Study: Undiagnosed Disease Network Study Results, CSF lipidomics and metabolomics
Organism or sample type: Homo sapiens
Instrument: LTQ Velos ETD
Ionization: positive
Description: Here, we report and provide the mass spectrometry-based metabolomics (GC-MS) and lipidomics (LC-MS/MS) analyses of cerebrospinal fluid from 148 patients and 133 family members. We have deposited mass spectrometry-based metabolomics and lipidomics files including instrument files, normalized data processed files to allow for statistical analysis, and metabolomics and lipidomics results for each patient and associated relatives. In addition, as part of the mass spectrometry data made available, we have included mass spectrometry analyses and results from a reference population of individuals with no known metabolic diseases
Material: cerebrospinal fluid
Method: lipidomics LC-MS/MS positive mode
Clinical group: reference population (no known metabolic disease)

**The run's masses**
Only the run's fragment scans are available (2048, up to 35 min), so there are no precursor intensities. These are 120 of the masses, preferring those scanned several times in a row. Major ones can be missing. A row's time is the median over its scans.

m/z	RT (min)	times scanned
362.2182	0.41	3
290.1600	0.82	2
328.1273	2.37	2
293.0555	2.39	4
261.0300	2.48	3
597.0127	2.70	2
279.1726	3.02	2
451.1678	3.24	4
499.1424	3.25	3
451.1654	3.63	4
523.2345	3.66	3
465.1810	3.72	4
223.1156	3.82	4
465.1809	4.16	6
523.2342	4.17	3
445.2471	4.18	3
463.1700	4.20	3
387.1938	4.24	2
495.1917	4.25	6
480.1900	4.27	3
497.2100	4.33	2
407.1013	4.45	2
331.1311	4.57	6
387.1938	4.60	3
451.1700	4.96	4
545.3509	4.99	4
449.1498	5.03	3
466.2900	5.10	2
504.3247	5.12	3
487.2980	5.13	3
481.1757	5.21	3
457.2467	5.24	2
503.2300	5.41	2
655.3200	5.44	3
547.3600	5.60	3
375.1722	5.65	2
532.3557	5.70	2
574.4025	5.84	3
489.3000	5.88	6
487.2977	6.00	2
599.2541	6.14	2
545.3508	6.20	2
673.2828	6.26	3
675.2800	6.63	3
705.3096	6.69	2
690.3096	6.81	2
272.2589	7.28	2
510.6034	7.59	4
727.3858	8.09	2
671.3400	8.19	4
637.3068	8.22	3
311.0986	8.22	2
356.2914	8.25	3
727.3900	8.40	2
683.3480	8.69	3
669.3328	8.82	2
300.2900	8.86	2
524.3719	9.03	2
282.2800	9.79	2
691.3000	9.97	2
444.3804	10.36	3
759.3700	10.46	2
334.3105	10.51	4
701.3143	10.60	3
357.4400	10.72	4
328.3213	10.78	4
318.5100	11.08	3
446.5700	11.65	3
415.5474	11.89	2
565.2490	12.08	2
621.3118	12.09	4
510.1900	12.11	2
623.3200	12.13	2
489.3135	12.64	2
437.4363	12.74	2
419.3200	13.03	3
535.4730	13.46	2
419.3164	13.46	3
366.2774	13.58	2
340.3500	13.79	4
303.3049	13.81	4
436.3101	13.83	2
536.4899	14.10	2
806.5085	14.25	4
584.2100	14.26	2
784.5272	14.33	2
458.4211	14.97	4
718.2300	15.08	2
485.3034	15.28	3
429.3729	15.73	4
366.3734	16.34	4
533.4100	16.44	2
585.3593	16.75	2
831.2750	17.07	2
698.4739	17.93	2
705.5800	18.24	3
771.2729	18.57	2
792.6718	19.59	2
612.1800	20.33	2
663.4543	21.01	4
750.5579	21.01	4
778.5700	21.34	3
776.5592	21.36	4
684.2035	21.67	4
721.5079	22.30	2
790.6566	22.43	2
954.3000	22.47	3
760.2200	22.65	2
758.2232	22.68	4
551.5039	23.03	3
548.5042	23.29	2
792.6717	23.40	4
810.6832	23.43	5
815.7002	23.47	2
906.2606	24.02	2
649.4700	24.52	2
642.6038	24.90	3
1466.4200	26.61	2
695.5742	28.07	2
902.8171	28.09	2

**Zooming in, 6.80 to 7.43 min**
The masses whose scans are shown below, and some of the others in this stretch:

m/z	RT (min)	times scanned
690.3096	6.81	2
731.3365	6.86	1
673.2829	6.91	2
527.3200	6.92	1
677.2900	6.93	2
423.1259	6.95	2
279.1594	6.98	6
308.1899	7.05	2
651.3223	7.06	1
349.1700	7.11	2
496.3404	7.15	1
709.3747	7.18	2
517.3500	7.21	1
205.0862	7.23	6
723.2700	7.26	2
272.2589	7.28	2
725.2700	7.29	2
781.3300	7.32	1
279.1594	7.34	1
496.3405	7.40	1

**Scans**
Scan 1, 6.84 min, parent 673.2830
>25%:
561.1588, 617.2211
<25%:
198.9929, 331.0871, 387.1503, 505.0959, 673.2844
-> Neutral losses: C4H8 to 617.2211. Ranked ion formulas (unconfirmed): C33H46NaO13+ 0.53. The first would be C33H46O13 as [M+Na]+. Under C33H46NaO13+: fragment formulas: 617.2211 C29H38NaO13+, 561.1588 C25H30NaO13+, 505.0959 C21H22NaO13+, 387.1503 C14H27O12+, 331.0871 C10H19O12+.

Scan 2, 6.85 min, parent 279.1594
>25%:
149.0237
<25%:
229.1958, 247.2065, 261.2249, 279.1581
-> [M+H]+ of C16H22O4; a weak lead is Dibutyl phthalate, CCCCOC(=O)c1ccccc1C(=O)OCCCC or something close to it. Confidence 0.50. Likely class: Benzene and substituted derivatives.
Peak formulas, by exact mass:
  279.1581: C16H23O4+ (precursor)
  149.0237: C8H5O3+

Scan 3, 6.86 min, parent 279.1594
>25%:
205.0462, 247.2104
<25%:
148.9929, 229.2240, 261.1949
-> Composition C16H23O4+; not identified further. This scan alone may not settle the call. Some main peaks are unassigned, so the spectrum may be mixed.

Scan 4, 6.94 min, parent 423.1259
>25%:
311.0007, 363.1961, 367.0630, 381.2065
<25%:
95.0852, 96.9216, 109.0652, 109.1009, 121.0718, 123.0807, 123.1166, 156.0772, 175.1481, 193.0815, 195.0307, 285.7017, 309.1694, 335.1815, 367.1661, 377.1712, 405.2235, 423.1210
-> Neutral losses: C4H8 to 367.0630. Fragments with one fitting formula: 123.1166 C9H15+, 123.0807 C8H11O+, 109.1009 C8H13+, 109.0652 C7H9O+.

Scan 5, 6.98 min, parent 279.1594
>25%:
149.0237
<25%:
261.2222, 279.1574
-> [M+H]+ of C16H22O4; a weak lead is Dibutyl phthalate, CCCCOC(=O)c1ccccc1C(=O)OCCCC or something close to it. Confidence 0.51. Likely class: Benzene and substituted derivatives.
Peak formulas, by exact mass:
  279.1574: C16H23O4+ (precursor)
  149.0237: C8H5O3+

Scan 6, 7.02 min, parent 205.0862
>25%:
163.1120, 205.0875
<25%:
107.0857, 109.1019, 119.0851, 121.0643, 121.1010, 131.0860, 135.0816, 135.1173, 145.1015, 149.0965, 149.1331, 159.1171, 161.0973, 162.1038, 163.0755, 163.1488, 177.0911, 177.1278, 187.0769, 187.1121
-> Best ion formula, uncertain: C12H13O3+. This scan alone may not settle the call.

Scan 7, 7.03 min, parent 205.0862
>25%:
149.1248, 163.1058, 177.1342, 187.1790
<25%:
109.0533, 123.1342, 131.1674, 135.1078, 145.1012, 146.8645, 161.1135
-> Composition C12H13O3+; not identified further. This scan alone may not settle the call. Some main peaks are unassigned, so the spectrum may be mixed.

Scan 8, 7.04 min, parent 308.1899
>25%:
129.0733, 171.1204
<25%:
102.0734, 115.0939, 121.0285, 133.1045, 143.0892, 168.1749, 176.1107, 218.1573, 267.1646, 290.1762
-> Ranked ion formulas (unconfirmed): C14H30NO4S+ 0.77. The first would be C14H29NO4S as [M+H]+. Under C14H30NO4S+: assigned product ions: 218.1573 C11H24NOS+, 176.1107 C8H18NOS+, 171.1204 C10H19S+, 168.1749 C11H22N+, 143.0892 C8H15S+, 133.1045 C7H17S+, 129.0733 C7H13S+, 121.0285 C7H5O2+.

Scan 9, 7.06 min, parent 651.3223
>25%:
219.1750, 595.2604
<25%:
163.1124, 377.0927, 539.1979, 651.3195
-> Neutral losses: C4H8 to 595.2604. Ranked ion formulas (unconfirmed): C30H51O15+ 0.87. Under C30H51O15+: peaks explained: 595.2604 C26H43O15+, 539.1979 C22H35O15+, 377.0927 C11H21O14+, 219.1750 C15H23O+, 163.1124 C11H15O+.

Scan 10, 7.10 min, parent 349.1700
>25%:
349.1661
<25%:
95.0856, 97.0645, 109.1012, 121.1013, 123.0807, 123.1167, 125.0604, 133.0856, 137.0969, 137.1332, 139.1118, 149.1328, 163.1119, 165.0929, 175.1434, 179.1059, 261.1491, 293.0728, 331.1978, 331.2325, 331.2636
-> Fragments with one fitting formula: 149.1328 C11H17+, 139.1118 C9H15O+, 137.1332 C10H17+, 137.0969 C9H13O+, 125.0604 C7H9O2+, 123.1167 C9H15+, 123.0807 C8H11O+, 121.1013 C9H13+, 109.1012 C8H13+, 95.0856 C7H11+.

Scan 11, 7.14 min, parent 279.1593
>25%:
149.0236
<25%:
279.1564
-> [M+H]+ of C16H22O4; a weak lead is Dibutyl phthalate, CCCCOC(=O)c1ccccc1C(=O)OCCCC or something close to it. Confidence 0.52. Likely class: Benzene and substituted derivatives.
Peak formulas, by exact mass:
  279.1564: C16H23O4+ (precursor)
  149.0236: C8H5O3+

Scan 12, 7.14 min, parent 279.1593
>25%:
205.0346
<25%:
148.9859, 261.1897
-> Composition C16H23O4+; not identified further. This scan alone may not settle the call. Some main peaks are unassigned, so the spectrum may be mixed.

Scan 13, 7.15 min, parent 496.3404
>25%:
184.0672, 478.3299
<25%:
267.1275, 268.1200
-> Best ion formula, uncertain: C24H51NO7P+. This scan alone may not settle the call. Some main peaks are unassigned, so the spectrum may be mixed.

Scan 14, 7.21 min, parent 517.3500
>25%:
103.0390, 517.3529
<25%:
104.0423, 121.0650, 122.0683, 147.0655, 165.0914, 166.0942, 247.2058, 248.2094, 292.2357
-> Fragments with one fitting formula: 147.0655 C6H11O4+, 121.0650 C8H9O+, 103.0390 C4H7O3+.

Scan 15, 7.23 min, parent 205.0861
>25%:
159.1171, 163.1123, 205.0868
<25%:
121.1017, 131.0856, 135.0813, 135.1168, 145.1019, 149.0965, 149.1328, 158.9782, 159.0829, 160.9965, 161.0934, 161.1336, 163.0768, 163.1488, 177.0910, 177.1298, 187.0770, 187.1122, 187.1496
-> Best ion formula, uncertain: C12H13O3+. This scan alone may not settle the call.

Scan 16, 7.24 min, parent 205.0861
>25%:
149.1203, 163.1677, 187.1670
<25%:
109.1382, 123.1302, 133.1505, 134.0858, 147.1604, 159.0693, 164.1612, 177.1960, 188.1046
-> Composition C12H13O3+; not identified further. This scan alone may not settle the call. Some main peaks are unassigned, so the spectrum may be mixed.

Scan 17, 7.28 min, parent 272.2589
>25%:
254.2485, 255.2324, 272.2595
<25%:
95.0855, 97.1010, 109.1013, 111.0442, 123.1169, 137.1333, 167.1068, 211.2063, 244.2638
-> Ion C16H34NO2+, likely [M+H]+ of C16H33NO2; structure open. Confidence 0.99. Likely class: Organonitrogen compounds.
Structure candidates for C16H33NO2 [M+H]+, most likely first:
  Myristoyl Ethanolamide, CCCCCCCCCCCCCC(=O)NCCO 0.17
  not listed 0.83
Peak formulas, by exact mass:
  272.2595: C16H34NO2+ (precursor)
  255.2324: C16H31O2+ (NH3 lost)
  254.2485: C16H32NO+ (H2O lost)
  244.2638: C15H34NO+ (CO lost)
  211.2063: C14H27O+ (C2H7NO lost)
  137.1333: C10H17+
  123.1169: C9H15+
  109.1013: C8H13+
  97.1010: C7H13+
  95.0855: C7H11+

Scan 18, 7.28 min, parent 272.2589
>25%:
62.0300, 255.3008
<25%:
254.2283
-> Composition C16H34NO2+; not identified further. Some main peaks are unassigned, so the spectrum may be mixed.

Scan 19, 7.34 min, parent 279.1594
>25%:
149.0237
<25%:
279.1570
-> [M+H]+ of C16H22O4; a weak lead is Dibutyl phthalate, CCCCOC(=O)c1ccccc1C(=O)OCCCC or something close to it. Confidence 0.51. Likely class: Benzene and substituted derivatives.
Peak formulas, by exact mass:
  279.1570: C16H23O4+ (precursor)
  149.0237: C8H5O3+

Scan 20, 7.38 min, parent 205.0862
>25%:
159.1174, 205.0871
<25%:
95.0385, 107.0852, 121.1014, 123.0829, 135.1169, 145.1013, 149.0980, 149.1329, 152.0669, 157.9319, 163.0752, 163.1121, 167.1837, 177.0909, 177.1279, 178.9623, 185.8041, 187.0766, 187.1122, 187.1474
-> Composition C12H13O3+; not identified further. This scan alone may not settle the call.

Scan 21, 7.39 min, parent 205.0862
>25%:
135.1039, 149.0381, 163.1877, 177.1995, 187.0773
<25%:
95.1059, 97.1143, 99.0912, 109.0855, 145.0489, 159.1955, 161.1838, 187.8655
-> Best ion formula, uncertain: C12H13O3+.

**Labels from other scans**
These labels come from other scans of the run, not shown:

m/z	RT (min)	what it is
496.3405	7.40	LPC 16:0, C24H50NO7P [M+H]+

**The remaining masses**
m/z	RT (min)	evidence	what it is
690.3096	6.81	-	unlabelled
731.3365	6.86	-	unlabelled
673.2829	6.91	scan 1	unlabelled
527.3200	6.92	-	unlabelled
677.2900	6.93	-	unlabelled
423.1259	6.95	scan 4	unlabelled
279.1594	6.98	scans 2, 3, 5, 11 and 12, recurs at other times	tentatively Dibutyl phthalate or an isomer, C16H22O4 [M+H]+, usually a lab contaminant (perhaps background, or a peak's tail)
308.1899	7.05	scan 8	unlabelled
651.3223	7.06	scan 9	unlabelled
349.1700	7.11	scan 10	unlabelled
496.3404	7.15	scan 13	tentatively C24H51NO7P+ (the spectrum may be mixed)
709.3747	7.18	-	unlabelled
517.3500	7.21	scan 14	unlabelled
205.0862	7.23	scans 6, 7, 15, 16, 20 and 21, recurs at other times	tentatively C12H13O3+ (perhaps background, or a peak's tail)
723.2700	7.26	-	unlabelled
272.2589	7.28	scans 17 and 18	probably C16H33NO2 [M+H]+
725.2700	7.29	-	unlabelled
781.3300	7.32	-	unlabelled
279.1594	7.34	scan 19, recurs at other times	tentatively Dibutyl phthalate or an isomer, C16H22O4 [M+H]+, usually a lab contaminant (perhaps background, or a peak's tail)